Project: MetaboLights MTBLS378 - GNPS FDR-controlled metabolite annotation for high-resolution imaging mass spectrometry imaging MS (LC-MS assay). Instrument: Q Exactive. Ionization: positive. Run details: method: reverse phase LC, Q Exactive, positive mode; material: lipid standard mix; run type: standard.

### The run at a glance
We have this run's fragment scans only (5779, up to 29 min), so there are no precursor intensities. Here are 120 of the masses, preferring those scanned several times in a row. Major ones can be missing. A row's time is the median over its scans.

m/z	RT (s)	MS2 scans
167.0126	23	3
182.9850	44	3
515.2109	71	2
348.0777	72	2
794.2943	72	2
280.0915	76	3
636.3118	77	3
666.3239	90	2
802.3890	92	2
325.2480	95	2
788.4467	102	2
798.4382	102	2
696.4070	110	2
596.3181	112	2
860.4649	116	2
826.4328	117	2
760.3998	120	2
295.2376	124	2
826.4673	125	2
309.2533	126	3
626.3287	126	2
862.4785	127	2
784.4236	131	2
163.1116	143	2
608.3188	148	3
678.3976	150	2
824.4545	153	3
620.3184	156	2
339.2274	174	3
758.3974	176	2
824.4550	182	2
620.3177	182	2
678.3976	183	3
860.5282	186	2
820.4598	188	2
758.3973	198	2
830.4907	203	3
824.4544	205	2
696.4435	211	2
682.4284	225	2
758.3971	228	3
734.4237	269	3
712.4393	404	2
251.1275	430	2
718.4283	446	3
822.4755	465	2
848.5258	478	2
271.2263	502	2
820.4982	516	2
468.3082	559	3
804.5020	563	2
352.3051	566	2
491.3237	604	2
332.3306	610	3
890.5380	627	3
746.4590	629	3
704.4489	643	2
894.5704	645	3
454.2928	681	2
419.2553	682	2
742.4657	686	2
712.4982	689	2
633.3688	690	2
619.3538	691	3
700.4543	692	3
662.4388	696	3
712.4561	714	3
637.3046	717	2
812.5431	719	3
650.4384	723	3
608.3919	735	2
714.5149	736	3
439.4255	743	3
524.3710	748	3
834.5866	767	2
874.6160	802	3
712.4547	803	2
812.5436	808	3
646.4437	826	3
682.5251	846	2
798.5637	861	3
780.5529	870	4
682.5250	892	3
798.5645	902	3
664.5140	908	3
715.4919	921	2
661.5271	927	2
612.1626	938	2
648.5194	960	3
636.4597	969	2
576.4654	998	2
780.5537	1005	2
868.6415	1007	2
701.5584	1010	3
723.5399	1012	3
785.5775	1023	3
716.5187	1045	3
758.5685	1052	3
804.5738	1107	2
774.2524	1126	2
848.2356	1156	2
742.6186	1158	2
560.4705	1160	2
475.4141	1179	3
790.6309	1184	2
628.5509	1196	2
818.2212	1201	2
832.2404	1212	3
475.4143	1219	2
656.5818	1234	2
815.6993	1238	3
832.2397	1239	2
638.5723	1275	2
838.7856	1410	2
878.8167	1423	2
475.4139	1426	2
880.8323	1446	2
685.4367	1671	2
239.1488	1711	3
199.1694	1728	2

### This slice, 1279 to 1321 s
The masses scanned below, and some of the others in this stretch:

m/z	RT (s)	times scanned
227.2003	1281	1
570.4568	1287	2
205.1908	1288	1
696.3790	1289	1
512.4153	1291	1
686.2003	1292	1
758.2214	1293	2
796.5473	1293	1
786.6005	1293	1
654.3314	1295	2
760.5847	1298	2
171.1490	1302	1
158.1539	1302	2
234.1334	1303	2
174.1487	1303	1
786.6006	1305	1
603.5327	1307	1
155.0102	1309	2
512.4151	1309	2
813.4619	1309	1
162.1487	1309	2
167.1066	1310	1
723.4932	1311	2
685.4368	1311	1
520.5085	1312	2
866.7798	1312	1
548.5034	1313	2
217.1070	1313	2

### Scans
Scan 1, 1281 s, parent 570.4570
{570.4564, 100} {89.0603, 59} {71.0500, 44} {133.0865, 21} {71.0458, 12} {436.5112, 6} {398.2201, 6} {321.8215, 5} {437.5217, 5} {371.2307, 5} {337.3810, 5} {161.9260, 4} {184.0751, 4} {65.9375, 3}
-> Low-mass fragments fit 133.0865 C6H13O3+, 89.0603 C4H9O2+, 71.0500 C4H7O+. Possible markers: 133.0865 (polyethylene glycol unit), 89.0603 (polyethylene glycol unit).

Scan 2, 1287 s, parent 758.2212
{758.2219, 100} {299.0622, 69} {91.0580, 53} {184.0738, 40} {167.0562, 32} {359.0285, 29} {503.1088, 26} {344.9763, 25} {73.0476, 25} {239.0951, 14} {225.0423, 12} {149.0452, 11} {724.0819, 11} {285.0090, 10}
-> Reads as siloxane background ion.

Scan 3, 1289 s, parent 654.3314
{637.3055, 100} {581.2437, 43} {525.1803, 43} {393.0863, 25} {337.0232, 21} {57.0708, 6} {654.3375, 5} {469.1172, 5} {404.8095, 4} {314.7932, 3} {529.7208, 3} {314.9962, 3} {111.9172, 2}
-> [M+NH4]+ of C33H50O8P2; a weak lead is CC(C)(C)c1ccc(OP2(=O)OCC3(CO2)COP(=O)(Oc2ccc(C(C)(C)C)cc2C(C)(C)C)OC3)c(C(C)(C)C)c1 or something close to it.
Chance of each structure for C33H50O8P2 [M+NH4]+: CC(C)(C)c1ccc(OP2(=O)OCC3(CO2)COP(=O)(Oc2ccc(C(C)(C)C)cc2C(C)(C)C)OC3)c(C(C)(C)C)c1 0.37; something else 0.63
Assigned peaks: 57.0708 C4H9+; 393.0863 C15H23O8P2+; 525.1803 C25H35O8P2+ (C8H19N lost); 581.2437 C29H43O8P2+ (C4H11N lost); 637.3055 C33H51O8P2+ (NH3 lost); 654.3375 precursor

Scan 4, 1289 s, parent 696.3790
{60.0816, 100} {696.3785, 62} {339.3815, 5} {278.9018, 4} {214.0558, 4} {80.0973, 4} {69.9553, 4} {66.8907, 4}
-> Tentative formulas, best first: C32H58NO15+, score 0.26. Low-mass fragments fit 60.0816 C3H10N+.

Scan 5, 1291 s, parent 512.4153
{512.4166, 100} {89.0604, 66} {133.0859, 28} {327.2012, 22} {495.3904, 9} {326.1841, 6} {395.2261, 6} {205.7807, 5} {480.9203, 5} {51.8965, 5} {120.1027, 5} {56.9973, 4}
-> Ion C26H58NO8+, likely [M+NH4]+ of C26H54O8; structure open. Class: Organooxygen compounds.
Assigned peaks: 56.9973 C2HO2+; 89.0604 C4H9O2+; 133.0859 C6H13O3+; 495.3904 C26H55O8+ (NH3 lost); 512.4166 precursor

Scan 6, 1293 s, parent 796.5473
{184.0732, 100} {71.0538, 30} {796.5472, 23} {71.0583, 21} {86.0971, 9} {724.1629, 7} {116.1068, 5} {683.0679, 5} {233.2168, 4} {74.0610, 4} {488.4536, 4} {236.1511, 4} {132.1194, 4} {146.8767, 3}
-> Ion C44H79NO9P+, likely [M+H]+ of C44H78NO9P; structure open. Class: Glycerophospholipids.
Assigned peaks: 74.0610 C3H8NO+; 86.0971 C5H12N+; 116.1068 C6H14NO+; 796.5472 precursor

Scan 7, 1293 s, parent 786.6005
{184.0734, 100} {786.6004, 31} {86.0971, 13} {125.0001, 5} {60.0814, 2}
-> Ion formula C44H85NO8P+; adduct and structure open. Class: Glycerophospholipids.
Assigned peaks: 86.0971 C5H12N+; 786.6004 precursor

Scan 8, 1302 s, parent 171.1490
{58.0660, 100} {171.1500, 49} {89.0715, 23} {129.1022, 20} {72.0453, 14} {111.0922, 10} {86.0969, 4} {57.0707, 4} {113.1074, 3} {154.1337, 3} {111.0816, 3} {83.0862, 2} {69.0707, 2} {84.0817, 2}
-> Ion formula C9H19N2O+; adduct and structure open.
Chance of each structure for C9H18N2O [M+H]+: 3-Cyclohexyl-1,1-dimethylurea, CN(C)C(=O)NC1CCCCC1 0.11; something else 0.89
Assigned peaks: 58.0660 C3H8N+ (C6H11NO lost); 72.0453 C3H6NO+ (C6H13N lost); 89.0715 C3H9N2O+ (C6H10 lost); 111.0922 C6H11N2+ (C3H8O lost); 129.1022 C6H13N2O+ (C3H6 lost); 171.1500 precursor

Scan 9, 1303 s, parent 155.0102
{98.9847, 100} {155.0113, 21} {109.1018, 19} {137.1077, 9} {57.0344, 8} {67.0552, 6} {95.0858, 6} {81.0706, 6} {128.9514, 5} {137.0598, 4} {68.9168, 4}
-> Ion formula C3H8O5P+; adduct and structure open.
Assigned peaks: 57.0344 C3H5O+ (H3PO4 lost); 98.9847 H4O4P+ (C3H4O lost); 155.0113 precursor

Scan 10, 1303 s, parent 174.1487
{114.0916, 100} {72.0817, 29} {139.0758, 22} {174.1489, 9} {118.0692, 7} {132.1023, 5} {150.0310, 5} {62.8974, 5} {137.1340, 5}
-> Ion C9H20NO2+, likely [M+H]+ of C9H19NO2; structure open.
Chance of each structure for C9H19NO2 [M+H]+: CC(=O)CC(C)NC(C)(C)CO (in silico) 0.14; something else 0.86
Assigned peaks: 72.0817 C4H10N+ (C5H10O2 lost); 114.0916 C6H12NO+ (C3H8O lost); 132.1023 C6H14NO2+ (C3H6 lost); 174.1489 precursor

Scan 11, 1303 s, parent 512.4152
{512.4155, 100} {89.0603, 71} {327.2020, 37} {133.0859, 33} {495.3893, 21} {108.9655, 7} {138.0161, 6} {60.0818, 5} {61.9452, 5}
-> Ion C26H58NO8+, likely [M+NH4]+ of C26H54O8; structure open. Class: Organooxygen compounds.
Assigned peaks: 89.0603 C4H9O2+; 133.0859 C6H13O3+; 327.2020 C14H31O8+ (C12H27N lost); 495.3893 C26H55O8+ (NH3 lost); 512.4155 precursor

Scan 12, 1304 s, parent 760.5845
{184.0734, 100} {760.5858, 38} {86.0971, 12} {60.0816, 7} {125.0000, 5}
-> Level 3: PC 34:1 | C42H82NO8P | [M+H]+. Only the total of carbons and double bonds is known.
Assigned peaks: 60.0816 C3H10N+; 86.0971 C5H12N+; 760.5858 precursor

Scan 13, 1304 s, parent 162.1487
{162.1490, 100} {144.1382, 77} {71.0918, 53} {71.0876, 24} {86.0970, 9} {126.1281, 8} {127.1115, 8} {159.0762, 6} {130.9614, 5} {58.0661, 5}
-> Tentative composition C8H20NO2+. The call may need more than this one scan.
Assigned peaks: 58.0661 C3H8N+ (C5H12O2 lost); 86.0970 C5H12N+ (C3H8O2 lost); 126.1281 C8H16N+ (2 H2O lost); 127.1115 C8H15O+ (H2O + NH3 lost); 144.1382 C8H18NO+ (H2O lost); 162.1490 precursor

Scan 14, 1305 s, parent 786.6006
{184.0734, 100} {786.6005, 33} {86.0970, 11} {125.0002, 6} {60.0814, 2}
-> Ion formula C44H85NO8P+; adduct and structure open. Class: Glycerophospholipids.
Assigned peaks: 86.0970 C5H12N+; 786.6005 precursor

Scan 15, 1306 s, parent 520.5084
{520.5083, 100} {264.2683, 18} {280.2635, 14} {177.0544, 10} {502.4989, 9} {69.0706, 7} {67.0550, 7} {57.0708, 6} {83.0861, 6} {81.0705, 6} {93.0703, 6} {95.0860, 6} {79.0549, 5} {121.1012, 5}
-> Lipid: Cer 18:1;O2/16:0 (C34H67NO3, [M+H-H2O]+). Double-bond positions are not determined.
Assigned peaks: 57.0708 C4H9+; 67.0550 C5H7+; 69.0706 C5H9+; 79.0549 C6H7+; 81.0705 C6H9+; 83.0861 C6H11+; 93.0703 C7H9+; 95.0860 C7H11+; 121.1012 C9H13+; 280.2635 C18H34NO+; 502.4989 C34H64NO+ (H2O lost); 520.5083 precursor

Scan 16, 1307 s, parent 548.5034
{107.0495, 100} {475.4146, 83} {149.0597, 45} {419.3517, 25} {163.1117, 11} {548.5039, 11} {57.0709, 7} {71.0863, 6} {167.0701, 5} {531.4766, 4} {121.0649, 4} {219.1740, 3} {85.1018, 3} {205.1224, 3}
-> Likely Irganox 1076, CCCCCCCCCCCCCCCCCCOC(=O)CCc1cc(C(C)(C)C)c(O)c(C(C)(C)C)c1 or a close isomer (C35H62O3, [M+NH4]+). Class: Fatty Acyls.
Assigned peaks: 57.0709 C4H9+; 71.0863 C5H11+; 107.0495 C7H7O+; 121.0649 C8H9O+; 149.0597 C9H9O2+; 163.1117 C11H15O+; 167.0701 C9H11O3+; 475.4146 C31H55O3+ (C4H11N lost); 548.5039 precursor

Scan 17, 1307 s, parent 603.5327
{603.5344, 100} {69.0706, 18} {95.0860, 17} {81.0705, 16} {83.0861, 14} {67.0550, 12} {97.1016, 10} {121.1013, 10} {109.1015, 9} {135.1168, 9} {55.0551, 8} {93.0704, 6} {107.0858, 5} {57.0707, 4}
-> Ion C39H71O4+, likely [M+H-H2O]+ of C39H72O5; structure open. Class: Glycerolipids.
Assigned peaks: 55.0551 C4H7+; 57.0707 C4H9+; 67.0550 C5H7+; 69.0706 C5H9+; 81.0705 C6H9+; 83.0861 C6H11+; 93.0704 C7H9+; 95.0860 C7H11+; 97.1016 C7H13+; 107.0858 C8H11+; 109.1015 C8H13+; 121.1013 C9H13+; 135.1168 C10H15+; 603.5344 precursor

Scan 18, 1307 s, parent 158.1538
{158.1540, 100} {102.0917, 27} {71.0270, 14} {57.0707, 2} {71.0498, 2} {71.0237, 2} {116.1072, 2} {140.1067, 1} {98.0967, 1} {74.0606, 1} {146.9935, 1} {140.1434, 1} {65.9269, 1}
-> Ion C9H20NO+, likely [M+H]+ of C9H19NO; structure open.
Assigned peaks: 57.0707 C4H9+ (C5H11NO lost); 71.0498 C4H7O+ (C5H13N lost); 74.0606 C3H8NO+ (C6H12 lost); 98.0967 C6H12N+ (C3H8O lost); 102.0917 C5H12NO+ (C4H8 lost); 116.1072 C6H14NO+ (C3H6 lost); 158.1540 precursor

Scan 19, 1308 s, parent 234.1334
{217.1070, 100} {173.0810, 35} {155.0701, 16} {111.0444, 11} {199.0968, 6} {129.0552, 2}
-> Ion formula C10H20NO5+; adduct and structure open.
Assigned peaks: 111.0444 C6H7O2+; 155.0701 C8H11O3+; 173.0810 C8H13O4+ (C2H7NO lost); 199.0968 C10H15O4+ (H2O + NH3 lost); 217.1070 C10H17O5+ (NH3 lost)

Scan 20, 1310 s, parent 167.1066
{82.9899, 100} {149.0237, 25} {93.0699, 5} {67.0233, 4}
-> Tentative composition C10H15O2+. Much of the strong signal is not assigned to this ion.

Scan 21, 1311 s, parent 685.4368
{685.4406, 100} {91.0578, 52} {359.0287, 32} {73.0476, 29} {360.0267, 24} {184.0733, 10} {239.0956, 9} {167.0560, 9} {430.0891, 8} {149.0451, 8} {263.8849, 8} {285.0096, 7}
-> Ion formula C42H63NaO4P+; adduct and structure open. Another ion of the same compound would help confirm this.

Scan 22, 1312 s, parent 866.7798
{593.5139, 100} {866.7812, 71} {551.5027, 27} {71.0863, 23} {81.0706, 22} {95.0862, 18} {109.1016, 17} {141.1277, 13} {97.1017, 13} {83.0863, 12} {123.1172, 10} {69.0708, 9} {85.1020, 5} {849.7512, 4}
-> Ion formula C53H104NO7+; adduct and structure open.

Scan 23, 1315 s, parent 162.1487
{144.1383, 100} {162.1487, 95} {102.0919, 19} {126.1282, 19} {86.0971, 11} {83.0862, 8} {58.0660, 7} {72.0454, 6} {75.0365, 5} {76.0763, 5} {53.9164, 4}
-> Ion formula C8H20NO2+; adduct and structure open.
Assigned peaks: 58.0660 C3H8N+ (C5H12O2 lost); 72.0454 C3H6NO+; 76.0763 C3H10NO+ (C5H10O lost); 83.0862 C6H11+; 86.0971 C5H12N+ (C3H8O2 lost); 102.0919 C5H12NO+ (C3H8O lost); 126.1282 C8H16N+ (2 H2O lost); 144.1383 C8H18NO+ (H2O lost); 162.1487 precursor

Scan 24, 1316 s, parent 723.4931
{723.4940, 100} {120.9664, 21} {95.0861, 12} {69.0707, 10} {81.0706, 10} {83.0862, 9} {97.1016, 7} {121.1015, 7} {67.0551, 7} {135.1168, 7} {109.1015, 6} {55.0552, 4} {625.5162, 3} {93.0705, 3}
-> Tentative composition C39H73NaO8P+. Class: Glycerophospholipids.
Assigned peaks: 55.0552 C4H7+; 67.0551 C5H7+; 69.0707 C5H9+; 81.0706 C6H9+; 83.0862 C6H11+; 93.0705 C7H9+; 95.0861 C7H11+; 97.1016 C7H13+; 109.1015 C8H13+; 121.1015 C9H13+; 135.1168 C10H15+; 723.4940 precursor

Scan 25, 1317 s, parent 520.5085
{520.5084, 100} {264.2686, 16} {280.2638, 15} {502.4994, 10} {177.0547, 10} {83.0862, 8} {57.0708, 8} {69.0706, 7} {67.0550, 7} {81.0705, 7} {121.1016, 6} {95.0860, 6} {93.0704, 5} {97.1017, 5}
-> ceramide; Cer 18:1;O2/16:0; C34H67NO3; [M+H-H2O]+. Double-bond positions are not determined.
Assigned peaks: 57.0708 C4H9+; 67.0550 C5H7+; 69.0706 C5H9+; 81.0705 C6H9+; 83.0862 C6H11+; 93.0704 C7H9+; 95.0860 C7H11+; 97.1017 C7H13+; 121.1016 C9H13+; 264.2686 C18H34N+; 280.2638 C18H34NO+; 502.4994 C34H64NO+ (H2O lost); 520.5084 precursor

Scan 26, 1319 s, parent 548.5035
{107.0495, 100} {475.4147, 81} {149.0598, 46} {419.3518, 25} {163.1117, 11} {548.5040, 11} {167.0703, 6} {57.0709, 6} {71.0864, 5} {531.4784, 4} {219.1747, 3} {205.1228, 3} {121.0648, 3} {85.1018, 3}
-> Likely Irganox 1076, CCCCCCCCCCCCCCCCCCOC(=O)CCc1cc(C(C)(C)C)c(O)c(C(C)(C)C)c1 or a close isomer (C35H62O3, [M+NH4]+). Class: Fatty Acyls.
Assigned peaks: 57.0709 C4H9+; 71.0864 C5H11+; 107.0495 C7H7O+; 149.0598 C9H9O2+; 163.1117 C11H15O+; 167.0703 C9H11O3+; 475.4147 C31H55O3+ (C4H11N lost); 531.4784 C35H63O3+ (NH3 lost); 548.5040 precursor

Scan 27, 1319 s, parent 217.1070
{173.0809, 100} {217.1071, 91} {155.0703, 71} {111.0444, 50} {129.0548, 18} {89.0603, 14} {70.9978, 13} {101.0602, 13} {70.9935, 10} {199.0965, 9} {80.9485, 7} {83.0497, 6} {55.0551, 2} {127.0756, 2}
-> Ion formula C10H17O5+; adduct and structure open.
Assigned peaks: 83.0497 C5H7O+ (C5H10O4 lost); 89.0603 C4H9O2+ (C6H8O3 lost); 101.0602 C5H9O2+ (C5H8O3 lost); 111.0444 C6H7O2+ (C4H10O3 lost); 129.0548 C6H9O3+ (C4H8O2 lost); 155.0703 C8H11O3+ (C2H6O2 lost); 173.0809 C8H13O4+ (C2H4O lost); 199.0965 C10H15O4+ (H2O lost); 217.1071 precursor

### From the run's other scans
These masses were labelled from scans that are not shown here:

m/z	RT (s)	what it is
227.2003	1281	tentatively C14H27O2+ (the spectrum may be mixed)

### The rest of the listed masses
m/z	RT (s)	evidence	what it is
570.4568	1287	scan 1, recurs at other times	no label (perhaps background, or a peak's tail)
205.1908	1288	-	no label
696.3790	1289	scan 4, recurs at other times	no label (perhaps background, or a peak's tail)
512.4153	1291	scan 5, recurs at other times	probably C26H54O8 [M+NH4]+ (perhaps background, or a peak's tail)
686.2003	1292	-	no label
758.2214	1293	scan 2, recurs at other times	probably a siloxane background ion (perhaps background, or a peak's tail)
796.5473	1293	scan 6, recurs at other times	probably C44H78NO9P [M+H]+ (perhaps background, or a peak's tail)
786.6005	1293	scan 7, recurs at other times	C44H85NO8P+ (perhaps background, or a peak's tail)
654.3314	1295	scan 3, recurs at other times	tentatively CC(C)(C)c1ccc(OP2(=O)OCC3(CO2)COP(=O)(Oc2ccc(C(C)(C)C)cc2C(C)(C)C)OC3)c(C(C)(C)C)c1 or an isomer, C33H50O8P2 [M+NH4]+, usually a lab contaminant (perhaps background, or a peak's tail)
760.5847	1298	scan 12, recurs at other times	PC 34:1, C42H82NO8P [M+H]+ (perhaps background, or a peak's tail)
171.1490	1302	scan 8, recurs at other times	C9H19N2O+ (perhaps background, or a peak's tail)
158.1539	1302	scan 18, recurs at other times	probably C9H19NO [M+H]+ (perhaps background, or a peak's tail)
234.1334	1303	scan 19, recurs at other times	C10H20NO5+ (perhaps background, or a peak's tail)
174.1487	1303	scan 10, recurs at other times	probably C9H19NO2 [M+H]+ (perhaps background, or a peak's tail)
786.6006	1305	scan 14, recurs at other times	C44H85NO8P+ (perhaps background, or a peak's tail)
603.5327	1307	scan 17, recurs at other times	probably C39H72O5 [M+H-H2O]+ (perhaps background, or a peak's tail)
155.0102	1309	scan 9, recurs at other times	C3H8O5P+ (perhaps background, or a peak's tail)
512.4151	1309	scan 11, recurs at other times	probably C26H54O8 [M+NH4]+ (perhaps background, or a peak's tail)
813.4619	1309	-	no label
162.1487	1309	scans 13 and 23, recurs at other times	tentatively C8H20NO2+ (perhaps background, or a peak's tail)
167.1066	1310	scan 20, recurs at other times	tentatively C10H15O2+ (the spectrum may be mixed) (perhaps background, or a peak's tail)
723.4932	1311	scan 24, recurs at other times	tentatively C39H73NaO8P+ (perhaps background, or a peak's tail)
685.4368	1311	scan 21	probably C42H63NaO4P+
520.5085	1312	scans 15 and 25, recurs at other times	Cer 18:1;O2/16:0, C34H67NO3 [M+H-H2O]+ (perhaps background, or a peak's tail)
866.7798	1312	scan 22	probably C53H104NO7+
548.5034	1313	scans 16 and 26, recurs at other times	likely Irganox 1076 or an isomer, C35H62O3 [M+NH4]+, usually a lab contaminant (perhaps background, or a peak's tail)
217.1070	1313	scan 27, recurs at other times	C10H17O5+ (perhaps background, or a peak's tail)